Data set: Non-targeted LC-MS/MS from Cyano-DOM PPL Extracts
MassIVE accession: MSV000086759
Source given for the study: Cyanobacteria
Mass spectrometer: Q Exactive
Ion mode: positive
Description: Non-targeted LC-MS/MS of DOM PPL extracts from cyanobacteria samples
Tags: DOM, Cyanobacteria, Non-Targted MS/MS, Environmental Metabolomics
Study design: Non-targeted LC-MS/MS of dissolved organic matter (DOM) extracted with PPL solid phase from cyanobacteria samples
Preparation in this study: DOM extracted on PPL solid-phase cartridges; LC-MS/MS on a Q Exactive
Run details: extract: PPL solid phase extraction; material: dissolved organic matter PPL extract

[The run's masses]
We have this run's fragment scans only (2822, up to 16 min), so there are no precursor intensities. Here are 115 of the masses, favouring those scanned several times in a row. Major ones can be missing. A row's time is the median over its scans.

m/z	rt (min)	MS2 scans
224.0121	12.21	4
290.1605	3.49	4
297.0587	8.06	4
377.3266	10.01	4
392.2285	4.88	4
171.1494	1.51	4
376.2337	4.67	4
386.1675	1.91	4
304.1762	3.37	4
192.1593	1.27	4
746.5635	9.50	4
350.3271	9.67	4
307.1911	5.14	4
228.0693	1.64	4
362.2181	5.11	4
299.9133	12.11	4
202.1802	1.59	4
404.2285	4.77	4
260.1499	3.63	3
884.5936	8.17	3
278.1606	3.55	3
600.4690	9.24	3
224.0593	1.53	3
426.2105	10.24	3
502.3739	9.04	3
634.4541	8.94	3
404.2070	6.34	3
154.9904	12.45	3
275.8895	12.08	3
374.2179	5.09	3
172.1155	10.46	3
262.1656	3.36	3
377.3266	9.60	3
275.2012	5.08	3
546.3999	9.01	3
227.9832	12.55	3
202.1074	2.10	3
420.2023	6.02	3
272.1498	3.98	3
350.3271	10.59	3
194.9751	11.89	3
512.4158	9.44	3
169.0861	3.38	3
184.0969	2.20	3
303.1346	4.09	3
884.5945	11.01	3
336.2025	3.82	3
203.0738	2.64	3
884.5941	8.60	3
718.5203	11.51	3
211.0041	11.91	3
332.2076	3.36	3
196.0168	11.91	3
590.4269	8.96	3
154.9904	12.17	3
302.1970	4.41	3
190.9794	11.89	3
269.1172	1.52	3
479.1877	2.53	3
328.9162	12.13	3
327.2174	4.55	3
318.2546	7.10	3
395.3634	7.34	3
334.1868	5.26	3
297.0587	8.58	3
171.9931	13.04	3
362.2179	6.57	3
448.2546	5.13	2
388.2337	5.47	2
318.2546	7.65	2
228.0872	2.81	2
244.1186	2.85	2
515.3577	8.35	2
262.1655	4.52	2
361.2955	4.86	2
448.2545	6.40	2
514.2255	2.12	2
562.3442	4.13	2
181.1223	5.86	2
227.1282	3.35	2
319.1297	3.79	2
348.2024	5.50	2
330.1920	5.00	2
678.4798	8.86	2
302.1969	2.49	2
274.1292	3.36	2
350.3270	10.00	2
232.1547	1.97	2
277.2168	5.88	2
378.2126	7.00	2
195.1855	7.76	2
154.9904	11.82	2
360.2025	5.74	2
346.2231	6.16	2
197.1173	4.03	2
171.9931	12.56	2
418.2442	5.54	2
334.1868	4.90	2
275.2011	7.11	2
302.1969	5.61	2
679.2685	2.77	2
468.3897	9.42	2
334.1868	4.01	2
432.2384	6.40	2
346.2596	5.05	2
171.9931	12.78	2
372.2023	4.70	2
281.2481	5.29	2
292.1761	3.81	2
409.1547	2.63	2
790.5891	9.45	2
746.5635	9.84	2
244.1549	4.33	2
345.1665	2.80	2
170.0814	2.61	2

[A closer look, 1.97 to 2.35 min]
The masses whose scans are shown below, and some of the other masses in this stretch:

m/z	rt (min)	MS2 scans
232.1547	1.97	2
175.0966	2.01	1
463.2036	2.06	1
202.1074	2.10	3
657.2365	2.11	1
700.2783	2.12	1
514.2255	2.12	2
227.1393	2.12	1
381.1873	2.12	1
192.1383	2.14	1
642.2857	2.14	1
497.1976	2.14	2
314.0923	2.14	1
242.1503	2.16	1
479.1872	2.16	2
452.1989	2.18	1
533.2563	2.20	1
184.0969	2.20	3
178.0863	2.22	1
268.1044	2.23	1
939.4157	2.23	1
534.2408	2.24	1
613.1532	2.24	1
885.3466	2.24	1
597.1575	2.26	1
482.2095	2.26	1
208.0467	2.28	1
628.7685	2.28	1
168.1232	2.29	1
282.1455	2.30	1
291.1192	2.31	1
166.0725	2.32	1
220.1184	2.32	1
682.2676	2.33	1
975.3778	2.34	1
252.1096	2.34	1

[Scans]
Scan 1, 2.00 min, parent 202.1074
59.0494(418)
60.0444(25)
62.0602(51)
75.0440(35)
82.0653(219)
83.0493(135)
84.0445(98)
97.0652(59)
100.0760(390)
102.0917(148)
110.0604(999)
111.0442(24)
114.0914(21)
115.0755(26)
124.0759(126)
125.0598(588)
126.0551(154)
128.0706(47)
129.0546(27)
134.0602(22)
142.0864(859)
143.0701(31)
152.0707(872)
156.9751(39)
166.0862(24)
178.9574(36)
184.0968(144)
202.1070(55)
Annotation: The ion is C9H16NO4+. Estimated probability 0.93.
Peaks: m/z 202.1070 C9H16NO4+ (precursor) | m/z 184.0968 C9H14NO3+ | m/z 152.0707 C8H10NO2+ | m/z 142.0864 C7H12NO2+ | m/z 128.0706 C6H10NO2+ | m/z 126.0551 C6H8NO2+ | m/z 125.0598 C7H9O2+ | m/z 124.0759 C7H10NO+ | m/z 110.0604 C6H8NO+ | m/z 102.0917 C5H12NO+ | m/z 100.0760 C5H10NO+ | m/z 97.0652 C6H9O+ | m/z 84.0445 C4H6NO+ | m/z 83.0493 C5H7O+ | m/z 82.0653 C5H8N+ | m/z 62.0602 C2H8NO+ | m/z 59.0494 C3H7O+

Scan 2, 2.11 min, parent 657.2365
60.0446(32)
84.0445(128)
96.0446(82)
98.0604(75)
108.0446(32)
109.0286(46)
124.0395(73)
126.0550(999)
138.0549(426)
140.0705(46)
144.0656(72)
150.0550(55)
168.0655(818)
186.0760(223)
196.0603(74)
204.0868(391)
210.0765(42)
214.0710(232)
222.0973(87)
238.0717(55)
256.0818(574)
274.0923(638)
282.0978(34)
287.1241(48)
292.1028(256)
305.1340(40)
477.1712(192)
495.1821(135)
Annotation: The ion is C25H41N2O18+. Estimated probability 1.00.
Peaks: m/z 495.1821 C19H31N2O13+ | m/z 477.1712 C19H29N2O12+ | m/z 292.1028 C11H18NO8+ | m/z 287.1241 C12H19N2O6+ | m/z 274.0923 C11H16NO7+ | m/z 256.0818 C11H14NO6+ | m/z 238.0717 C11H12NO5+ | m/z 222.0973 C8H16NO6+ | m/z 214.0710 C9H12NO5+ | m/z 210.0765 C10H12NO4+ | m/z 204.0868 C8H14NO5+ | m/z 196.0603 C9H10NO4+ | m/z 186.0760 C8H12NO4+ | m/z 168.0655 C8H10NO3+ | m/z 150.0550 C8H8NO2+ | m/z 144.0656 C6H10NO3+ | m/z 140.0705 C7H10NO2+ | m/z 138.0549 C7H8NO2+ | m/z 126.0550 C6H8NO2+ | m/z 124.0395 C6H6NO2+ | m/z 109.0286 C6H5O2+ | m/z 98.0604 C5H8NO+ | m/z 96.0446 C5H6NO+ | m/z 84.0445 C4H6NO+

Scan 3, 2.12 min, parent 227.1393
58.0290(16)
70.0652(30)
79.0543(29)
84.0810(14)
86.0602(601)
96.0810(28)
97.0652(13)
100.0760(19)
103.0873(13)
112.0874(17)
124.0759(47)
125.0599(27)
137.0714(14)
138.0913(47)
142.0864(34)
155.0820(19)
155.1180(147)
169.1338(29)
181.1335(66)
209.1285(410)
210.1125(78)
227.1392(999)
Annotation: The ion is C11H19N2O3+. Estimated probability 0.99.
Peaks: m/z 227.1392 C11H19N2O3+ (precursor) | m/z 210.1125 C11H16NO3+ | m/z 209.1285 C11H17N2O2+ | m/z 181.1335 C10H17N2O+ | m/z 169.1338 C9H17N2O+ | m/z 155.1180 C8H15N2O+ | m/z 142.0864 C7H12NO2+ | m/z 138.0913 C8H12NO+ | m/z 125.0599 C7H9O2+ | m/z 124.0759 C7H10NO+ | m/z 96.0810 C6H10N+ | m/z 86.0602 C4H8NO+ | m/z 79.0543 C6H7+ | m/z 70.0652 C4H8N+

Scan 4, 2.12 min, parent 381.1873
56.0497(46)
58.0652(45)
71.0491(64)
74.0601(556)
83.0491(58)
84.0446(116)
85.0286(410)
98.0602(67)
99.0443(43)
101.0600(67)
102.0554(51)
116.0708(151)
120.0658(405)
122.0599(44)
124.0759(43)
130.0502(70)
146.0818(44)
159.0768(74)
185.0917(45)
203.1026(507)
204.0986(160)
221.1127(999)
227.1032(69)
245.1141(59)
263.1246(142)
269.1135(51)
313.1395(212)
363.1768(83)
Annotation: Ion C15H29N2O9+, likely [M+H]+ of C15H28N2O9; structure open. Estimated probability 0.98.
Peaks: m/z 363.1768 C15H27N2O8+ | m/z 313.1395 C14H21N2O6+ | m/z 269.1135 C12H17N2O5+ | m/z 263.1246 C10H19N2O6+ | m/z 245.1141 C10H17N2O5+ | m/z 221.1127 C8H17N2O5+ | m/z 203.1026 C8H15N2O4+ | m/z 185.0917 C8H13N2O3+ | m/z 159.0768 C6H11N2O3+ | m/z 146.0818 C6H12NO3+ | m/z 130.0502 C5H8NO3+ | m/z 124.0759 C7H10NO+ | m/z 122.0599 C7H8NO+ | m/z 120.0658 C4H10NO3+ | m/z 116.0708 C5H10NO2+ | m/z 102.0554 C4H8NO2+ | m/z 101.0600 C5H9O2+ | m/z 99.0443 C5H7O2+ | m/z 98.0602 C5H8NO+ | m/z 85.0286 C4H5O2+ | m/z 84.0446 C4H6NO+ | m/z 83.0491 C5H7O+ | m/z 74.0601 C3H8NO+ | m/z 71.0491 C4H7O+ | m/z 58.0652 C3H8N+ | m/z 56.0497 C3H6N+

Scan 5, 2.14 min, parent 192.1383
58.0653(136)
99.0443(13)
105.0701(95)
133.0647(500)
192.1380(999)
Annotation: The ion is C12H18NO+. Estimated probability 0.91.
Peaks: m/z 192.1380 C12H18NO+ (precursor) | m/z 133.0647 C9H9O+ | m/z 105.0701 C8H9+ | m/z 58.0653 C3H8N+

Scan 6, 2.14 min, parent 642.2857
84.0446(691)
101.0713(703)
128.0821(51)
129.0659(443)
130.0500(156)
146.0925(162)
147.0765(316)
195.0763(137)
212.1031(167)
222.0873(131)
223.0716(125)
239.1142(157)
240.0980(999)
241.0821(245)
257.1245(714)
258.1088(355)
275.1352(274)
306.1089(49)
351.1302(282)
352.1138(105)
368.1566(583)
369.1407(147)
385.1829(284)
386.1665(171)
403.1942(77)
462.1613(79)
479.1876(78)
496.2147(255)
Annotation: Small ions: 147.0765 C5H11N2O3+, 130.0500 C5H8NO3+, 129.0659 C5H9N2O2+, 101.0713 C4H9N2O+, 84.0446 C4H6NO+. Candidate ion formulas, none certain: C24H44N5O15+, score 0.35; C33H44N3O8S+, score 0.12. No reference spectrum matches.

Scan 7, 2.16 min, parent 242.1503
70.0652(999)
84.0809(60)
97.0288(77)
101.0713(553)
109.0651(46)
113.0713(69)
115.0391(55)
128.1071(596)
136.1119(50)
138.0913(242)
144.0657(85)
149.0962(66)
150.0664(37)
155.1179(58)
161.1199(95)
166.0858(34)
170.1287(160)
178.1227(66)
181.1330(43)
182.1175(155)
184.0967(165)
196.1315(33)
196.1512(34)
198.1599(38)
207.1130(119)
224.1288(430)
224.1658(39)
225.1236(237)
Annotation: Tentative composition C11H20N3O3+. Estimated probability 0.63.
Peaks: m/z 225.1236 C11H17N2O3+ | m/z 207.1130 C11H15N2O2+ | m/z 184.0967 C9H14NO3+ | m/z 182.1175 C10H16NO2+ | m/z 181.1330 C10H17N2O+ | m/z 170.1287 C8H16N3O+ | m/z 155.1179 C8H15N2O+ | m/z 149.0962 C10H13O+ | m/z 144.0657 C6H10NO3+ | m/z 138.0913 C8H12NO+ | m/z 136.1119 C9H14N+ | m/z 128.1071 C7H14NO+ | m/z 115.0391 C5H7O3+ | m/z 113.0713 C5H9N2O+ | m/z 109.0651 C7H9O+ | m/z 101.0713 C4H9N2O+ | m/z 97.0288 C5H5O2+ | m/z 84.0809 C5H10N+ | m/z 70.0652 C4H8N+

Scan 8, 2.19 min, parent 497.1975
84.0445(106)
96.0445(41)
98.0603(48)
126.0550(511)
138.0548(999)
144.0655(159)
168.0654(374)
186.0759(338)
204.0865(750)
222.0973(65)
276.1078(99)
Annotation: (NAG)(NAM)-None, C19H32N2O13, [M+H]+, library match (level 2). SMILES CC(=O)NC1C(OC2C(CO)OC(O)C(NC(C)=O)C2OC(C)C(=O)O)OC(CO)C(O)C1O.
Peaks: m/z 276.1078 C11H18NO7+ | m/z 204.0865 C8H14NO5+ HexNAc oxonium | m/z 186.0759 C8H12NO4+ | m/z 168.0654 C8H10NO3+ | m/z 144.0655 C6H10NO3+ | m/z 138.0548 C7H8NO2+ | m/z 126.0550 C6H8NO2+ | m/z 98.0603 C5H8NO+ | m/z 84.0445 C4H6NO+

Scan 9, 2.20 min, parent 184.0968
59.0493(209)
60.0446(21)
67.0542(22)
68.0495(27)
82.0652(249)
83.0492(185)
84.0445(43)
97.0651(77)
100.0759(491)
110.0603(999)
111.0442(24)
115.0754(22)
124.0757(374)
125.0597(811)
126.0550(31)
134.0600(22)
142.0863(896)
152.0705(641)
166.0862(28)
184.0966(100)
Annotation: The ion is C9H14NO3+. Estimated probability 0.99.
Peaks: m/z 184.0966 C9H14NO3+ (precursor) | m/z 152.0705 C8H10NO2+ | m/z 142.0863 C7H12NO2+ | m/z 125.0597 C7H9O2+ | m/z 124.0757 C7H10NO+ | m/z 110.0603 C6H8NO+ | m/z 100.0759 C5H10NO+ | m/z 97.0651 C6H9O+ | m/z 84.0445 C4H6NO+ | m/z 83.0492 C5H7O+ | m/z 82.0652 C5H8N+ | m/z 59.0493 C3H7O+

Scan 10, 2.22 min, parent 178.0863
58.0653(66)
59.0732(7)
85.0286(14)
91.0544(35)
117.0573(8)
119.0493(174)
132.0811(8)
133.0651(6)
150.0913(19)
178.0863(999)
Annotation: The ion is C10H12NO2+. Estimated probability 0.99.
Peaks: m/z 178.0863 C10H12NO2+ (precursor) | m/z 150.0913 C9H12NO+ | m/z 132.0811 C9H10N+ | m/z 119.0493 C8H7O+ | m/z 91.0544 C7H7+ | m/z 85.0286 C4H5O2+ | m/z 58.0653 C3H8N+

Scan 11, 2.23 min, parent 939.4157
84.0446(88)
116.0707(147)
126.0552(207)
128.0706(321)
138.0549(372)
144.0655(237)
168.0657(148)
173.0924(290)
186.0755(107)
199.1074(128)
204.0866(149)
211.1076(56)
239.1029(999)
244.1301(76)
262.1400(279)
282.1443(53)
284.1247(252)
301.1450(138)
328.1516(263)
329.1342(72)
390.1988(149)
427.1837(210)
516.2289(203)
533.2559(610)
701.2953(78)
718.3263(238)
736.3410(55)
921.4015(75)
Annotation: [M+H]+ of C37H62N8O20: (NAG)(NAM)-AqmA, CC(=O)NC1C(OC2C(CO)OC(O)C(NC(C)=O)C2OC(C)C(=O)NC(C)C(=O)NC(CCC(=O)NC(CCCC(N)C(=O)O)C(=O)NC(C)C(=O)O)C(N)=O)OC(CO)C(O)C1O, or an isomer much like it. Estimated probability 0.93.
Peaks: m/z 921.4015 C37H61N8O19+ | m/z 282.1443 C13H20N3O4+ | m/z 211.1076 C10H15N2O3+ | m/z 204.0866 C8H14NO5+ | m/z 199.1074 C9H15N2O3+ | m/z 186.0755 C8H12NO4+ | m/z 173.0924 C7H13N2O3+ | m/z 168.0657 C8H10NO3+ | m/z 144.0655 C6H10NO3+ | m/z 138.0549 C7H8NO2+ | m/z 128.0706 C6H10NO2+ | m/z 126.0552 C6H8NO2+ | m/z 116.0707 C5H10NO2+ | m/z 84.0446 C4H6NO+
Possible structures for C37H62N8O20 [M+H]+ (probability): (NAG)(NAM)-AqmA, CC(=O)NC1C(OC2C(CO)OC(O)C(NC(C)=O)C2OC(C)C(=O)NC(C)C(=O)NC(CCC(=O)NC(CCCC(N)C(=O)O)C(=O)NC(C)C(=O)O)C(N)=O)OC(CO)C(O)C1O 0.11 | something else 0.89

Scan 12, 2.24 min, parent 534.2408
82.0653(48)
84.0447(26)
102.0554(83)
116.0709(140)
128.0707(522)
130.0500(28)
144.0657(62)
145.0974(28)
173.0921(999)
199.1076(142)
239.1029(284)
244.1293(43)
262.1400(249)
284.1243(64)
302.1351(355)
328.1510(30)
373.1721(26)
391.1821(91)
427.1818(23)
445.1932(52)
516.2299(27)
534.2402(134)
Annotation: Small ions: 173.0921 C7H13N2O3+, 144.0657 C6H10NO3+, 116.0709 C5H10NO2+, 102.0554 C4H8NO2+. Formula: undetermined. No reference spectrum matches.

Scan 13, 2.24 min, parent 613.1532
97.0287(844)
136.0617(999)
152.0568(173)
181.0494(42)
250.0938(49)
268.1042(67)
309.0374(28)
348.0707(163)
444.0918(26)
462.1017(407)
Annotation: Ion C20H26N10O11P+, likely [M+H]+ of C20H25N10O11P; structure open. Estimated probability 0.98.
Peaks: m/z 152.0568 C5H6N5O+ | m/z 136.0617 C5H6N5+ | m/z 97.0287 C5H5O2+
Possible structures for C20H25N10O11P [M+H]+ (probability): Nc1nc2c(ncn2C2OC(CO)C(OP(=O)(O)OCC3OC(n4cnc5c(N)ncnc54)C(O)C3O)C2O)c(=O)[nH]1 0.14 | Nc1nc2c(ncn2C2OC(CO)C(O)C2OP(=O)(O)OCC2OC(n3cnc4c(N)ncnc43)C(O)C2O)c(=O)[nH]1 0.10 | Nc1nc2c(ncn2C2OC(COP(=O)(O)OC3C(CO)OC(n4cnc5c(N)ncnc54)C3O)C(O)C2O)c(=O)[nH]1 0.08 | something else 0.68

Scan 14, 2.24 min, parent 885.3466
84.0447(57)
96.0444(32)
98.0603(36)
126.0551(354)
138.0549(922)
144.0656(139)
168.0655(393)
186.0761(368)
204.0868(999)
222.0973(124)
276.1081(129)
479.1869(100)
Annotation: Small ions: 144.0656 C6H10NO3+, 84.0447 C4H6NO+. Formula: undetermined. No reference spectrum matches.

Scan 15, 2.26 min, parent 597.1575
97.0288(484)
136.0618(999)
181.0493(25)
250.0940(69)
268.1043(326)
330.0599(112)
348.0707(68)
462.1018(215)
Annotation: Tentatively Nc1ncnc2c1ncn2C1OC(COP(=O)(O)OC2C(CO)OC(n3cnc4c(N)ncnc43)C2O)C(O)C1O or a related isomer (C20H25N10O10P, [M+H]+). Estimated probability 0.52.
Peaks: m/z 136.0618 C5H6N5+ | m/z 97.0288 C5H5O2+
Possible structures for C20H25N10O10P [M+H]+ (probability): Nc1ncnc2c1ncn2C1OC(COP(=O)(O)OC2C(CO)OC(n3cnc4c(N)ncnc43)C2O)C(O)C1O 0.32 | Nc1ncnc2c1ncn2C1OC(COP(=O)(O)OC2C(O)C(CO)OC2n2cnc3c(N)ncnc32)C(O)C1O 0.10 | Nc1ncnc2c1ncn2C1OC(COP(=O)(O)OCC2OC(n3cnc4c(N)ncnc43)C(O)C2O)C(O)C1O 0.04 | COC1OC(n2cnc3c(N)ncnc32)C(O)C1OP(=O)(O)OCC1OC(n2cnc3c(N)ncnc32)C(O)C1O 0.04 | something else 0.50

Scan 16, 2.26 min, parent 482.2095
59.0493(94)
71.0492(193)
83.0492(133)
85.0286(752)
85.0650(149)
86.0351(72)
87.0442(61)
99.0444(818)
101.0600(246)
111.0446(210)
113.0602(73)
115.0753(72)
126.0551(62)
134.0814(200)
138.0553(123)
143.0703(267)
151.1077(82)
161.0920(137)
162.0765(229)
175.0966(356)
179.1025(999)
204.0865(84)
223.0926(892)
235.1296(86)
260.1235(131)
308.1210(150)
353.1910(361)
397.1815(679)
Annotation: Small ions: 161.0920 C6H13N2O3+, 151.1077 C5H15N2O3+, 138.0553 C7H8NO2+, 134.0814 C5H12NO3+, 113.0602 C6H9O2+, 111.0446 C6H7O2+, 101.0600 C5H9O2+, 99.0444 C5H7O2+, 87.0442 C4H7O2+, 85.0286 C4H5O2+, 59.0493 C3H7O+. Candidate ion formulas, none certain: C17H32N5O11+, score 0.08. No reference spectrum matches.

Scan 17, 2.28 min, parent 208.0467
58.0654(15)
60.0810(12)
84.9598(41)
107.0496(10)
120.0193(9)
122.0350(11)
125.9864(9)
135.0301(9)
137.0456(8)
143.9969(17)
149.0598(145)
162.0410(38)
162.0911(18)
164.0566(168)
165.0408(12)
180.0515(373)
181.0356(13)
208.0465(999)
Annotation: Tentatively Pterin-6-carboxylic acid, N=c1nc(O)c2nc(C(=O)O)cnc2[nH]1 or a related isomer (C7H5N5O3, [M+H]+). Estimated probability 0.51.
Peaks: m/z 208.0465 C7H6N5O3+ (precursor) | m/z 180.0515 C6H6N5O2+ | m/z 164.0566 C6H6N5O+ | m/z 162.0410 C6H4N5O+
Possible structures for C7H5N5O3 [M+H]+ (probability): Pterin-6-carboxylic acid, N=c1nc(O)c2nc(C(=O)O)cnc2[nH]1 0.45 | 2-amino-4-hydroxypteridine-7-carboxylic acid, Nc1nc(O)c2ncc(C(=O)O)nc2n1 0.36 | 2-[(6-oxopurin-2-ylidene)amino]acetic acid, O=C(O)CNC1=NC(=O)C2=NC=NC2=N1 0.05 | 4-amino-7-oxo-8H-pteridine-6-carboxylic acid, Nc1ncnc2[nH]c(=O)c(C(=O)O)nc12 0.03 | something else 0.11

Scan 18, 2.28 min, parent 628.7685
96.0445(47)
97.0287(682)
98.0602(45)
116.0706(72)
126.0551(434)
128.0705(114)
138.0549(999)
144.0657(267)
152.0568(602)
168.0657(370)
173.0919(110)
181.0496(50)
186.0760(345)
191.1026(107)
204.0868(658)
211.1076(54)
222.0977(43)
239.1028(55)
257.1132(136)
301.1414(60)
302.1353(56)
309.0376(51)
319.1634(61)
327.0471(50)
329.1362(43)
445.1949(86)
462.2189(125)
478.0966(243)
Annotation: Small ions: 173.0919 C7H13N2O3+, 144.0657 C6H10NO3+, 116.0706 C5H10NO2+, 97.0287 C5H5O2+. Formula: undetermined. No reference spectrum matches.

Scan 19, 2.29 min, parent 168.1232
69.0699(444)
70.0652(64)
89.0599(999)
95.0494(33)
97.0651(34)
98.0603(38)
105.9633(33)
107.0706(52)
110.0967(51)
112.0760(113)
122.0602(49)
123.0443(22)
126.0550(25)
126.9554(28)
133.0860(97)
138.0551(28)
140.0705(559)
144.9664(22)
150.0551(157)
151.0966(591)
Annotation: Ion C6H18NO4+, likely [M+NH4]+ of C6H14O4; structure open. Estimated probability 0.99.
Peaks: m/z 151.0966 C6H15O4+ | m/z 133.0860 C6H13O3+ | m/z 107.0706 C4H11O3+ | m/z 89.0599 C4H9O2+ | m/z 69.0699 C5H9+
Possible structures for C6H14O4 [M+NH4]+ (probability): Triethylene glycol, OCCOCCOCCO 0.30 | something else 0.70

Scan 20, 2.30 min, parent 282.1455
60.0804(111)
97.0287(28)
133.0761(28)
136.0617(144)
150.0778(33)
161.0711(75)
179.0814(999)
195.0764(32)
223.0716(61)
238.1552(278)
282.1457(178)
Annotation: Tentative composition C13H20N3O4+. Estimated probability 0.67.
Peaks: m/z 282.1457 C13H20N3O4+ (precursor) | m/z 238.1552 C12H20N3O2+ | m/z 223.0716 C10H11N2O4+ | m/z 179.0814 C9H11N2O2+ | m/z 161.0711 C9H9N2O+ | m/z 60.0804 C3H10N+

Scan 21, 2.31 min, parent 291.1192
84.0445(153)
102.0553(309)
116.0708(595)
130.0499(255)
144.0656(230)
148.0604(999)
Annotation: Tentatively CC(O)C(=O)NC(C)C(=O)NC(CCC(=O)O)C(=O)O or a related isomer (C11H18N2O7, [M+H]+). Estimated probability 0.69.
Peaks: m/z 148.0604 C5H10NO4+ | m/z 144.0656 C6H10NO3+ | m/z 130.0499 C5H8NO3+ | m/z 116.0708 C5H10NO2+ | m/z 102.0553 C4H8NO2+ | m/z 84.0445 C4H6NO+

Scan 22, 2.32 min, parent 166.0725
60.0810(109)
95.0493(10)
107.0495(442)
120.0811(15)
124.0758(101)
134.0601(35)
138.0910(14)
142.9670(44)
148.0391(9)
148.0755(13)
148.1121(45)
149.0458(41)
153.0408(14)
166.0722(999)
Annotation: Tentative composition C6H8N5O+. This scan alone may not settle the call.

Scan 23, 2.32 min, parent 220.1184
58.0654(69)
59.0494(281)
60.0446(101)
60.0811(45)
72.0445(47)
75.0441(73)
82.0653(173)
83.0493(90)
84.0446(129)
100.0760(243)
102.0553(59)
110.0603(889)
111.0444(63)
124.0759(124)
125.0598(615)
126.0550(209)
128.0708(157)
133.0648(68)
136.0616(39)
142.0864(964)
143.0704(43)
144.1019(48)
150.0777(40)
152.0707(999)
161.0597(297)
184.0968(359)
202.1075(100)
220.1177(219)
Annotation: Ion C9H18NO5+, likely [M+H]+ of C9H17NO5; structure open. Estimated probability 1.00.
Peaks: m/z 220.1177 C9H18NO5+ (precursor) | m/z 202.1075 C9H16NO4+ | m/z 184.0968 C9H14NO3+ | m/z 152.0707 C8H10NO2+ | m/z 144.1019 C7H14NO2+ | m/z 143.0704 C7H11O3+ | m/z 142.0864 C7H12NO2+ | m/z 128.0708 C6H10NO2+ | m/z 126.0550 C6H8NO2+ | m/z 125.0598 C7H9O2+ | m/z 124.0759 C7H10NO+ | m/z 111.0444 C6H7O2+ | m/z 110.0603 C6H8NO+ | m/z 102.0553 C4H8NO2+ | m/z 100.0760 C5H10NO+ | m/z 84.0446 C4H6NO+ | m/z 83.0493 C5H7O+ | m/z 82.0653 C5H8N+ | m/z 75.0441 C3H7O2+ | m/z 72.0445 C3H6NO+ | m/z 60.0811 C3H10N+ | m/z 60.0446 C2H6NO+ | m/z 59.0494 C3H7O+ | m/z 58.0654 C3H8N+
Possible structures for C9H17NO5 [M+H]+ (probability): N-(2,4-dihydroxy-5-methoxy-6-methyloxan-3-yl)acetamide, COC1C(C)OC(O)C(NC(C)=O)C1O 0.25 | COC1C(O)OC(C)C(NC(C)=O)C1O 0.08 | something else 0.67

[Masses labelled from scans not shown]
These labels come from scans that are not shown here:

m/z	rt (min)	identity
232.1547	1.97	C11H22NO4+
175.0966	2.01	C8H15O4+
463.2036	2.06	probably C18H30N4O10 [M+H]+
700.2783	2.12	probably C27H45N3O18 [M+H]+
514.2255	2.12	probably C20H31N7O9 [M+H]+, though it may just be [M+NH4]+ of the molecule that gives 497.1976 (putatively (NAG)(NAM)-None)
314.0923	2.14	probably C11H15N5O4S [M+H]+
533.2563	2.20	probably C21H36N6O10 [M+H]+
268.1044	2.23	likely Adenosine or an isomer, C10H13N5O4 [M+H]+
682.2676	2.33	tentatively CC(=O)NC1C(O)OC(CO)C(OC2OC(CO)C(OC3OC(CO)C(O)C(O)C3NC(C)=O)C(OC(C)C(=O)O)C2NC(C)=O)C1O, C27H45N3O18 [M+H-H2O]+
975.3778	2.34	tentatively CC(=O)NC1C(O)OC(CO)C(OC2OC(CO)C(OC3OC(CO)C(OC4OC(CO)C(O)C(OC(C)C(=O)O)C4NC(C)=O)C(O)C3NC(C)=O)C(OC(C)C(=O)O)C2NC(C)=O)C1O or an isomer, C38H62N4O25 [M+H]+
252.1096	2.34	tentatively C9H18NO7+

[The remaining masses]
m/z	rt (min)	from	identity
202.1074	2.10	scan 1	C9H16NO4+
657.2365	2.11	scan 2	C25H41N2O18+
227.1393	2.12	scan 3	C11H19N2O3+
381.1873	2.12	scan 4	probably C15H28N2O9 [M+H]+
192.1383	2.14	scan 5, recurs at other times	C12H18NO+ (perhaps background, or a peak's tail)
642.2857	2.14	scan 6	unknown
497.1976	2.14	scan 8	putatively (NAG)(NAM)-None, C19H32N2O13 [M+H]+
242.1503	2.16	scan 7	tentatively C11H20N3O3+
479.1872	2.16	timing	probably [M+H-H2O]+ of the molecule that gives 497.1976 (putatively (NAG)(NAM)-None)
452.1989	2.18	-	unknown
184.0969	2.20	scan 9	C9H14NO3+
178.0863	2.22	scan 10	C10H12NO2+
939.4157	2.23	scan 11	(NAG)(NAM)-AqmA or an isomer, C37H62N8O20 [M+H]+
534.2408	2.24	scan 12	unknown
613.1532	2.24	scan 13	probably C20H25N10O11P [M+H]+
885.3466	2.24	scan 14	unknown
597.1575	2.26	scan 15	tentatively Nc1ncnc2c1ncn2C1OC(COP(=O)(O)OC2C(CO)OC(n3cnc4c(N)ncnc43)C2O)C(O)C1O or an isomer, C20H25N10O10P [M+H]+
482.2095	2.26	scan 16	unknown
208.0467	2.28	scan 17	tentatively Pterin-6-carboxylic acid or an isomer, C7H5N5O3 [M+H]+
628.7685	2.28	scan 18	unknown
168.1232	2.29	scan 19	probably C6H14O4 [M+NH4]+
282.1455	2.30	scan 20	tentatively C13H20N3O4+
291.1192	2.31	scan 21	tentatively CC(O)C(=O)NC(C)C(=O)NC(CCC(=O)O)C(=O)O or an isomer, C11H18N2O7 [M+H]+
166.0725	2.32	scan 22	tentatively C6H8N5O+
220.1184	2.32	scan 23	probably C9H17NO5 [M+H]+

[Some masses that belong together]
- At 2.14 min, 2 masses probably come from one molecule, putatively (NAG)(NAM)-None (C19H32N2O13): 497.1976 [M+H]+ and 479.1872 [M+H-H2O]+.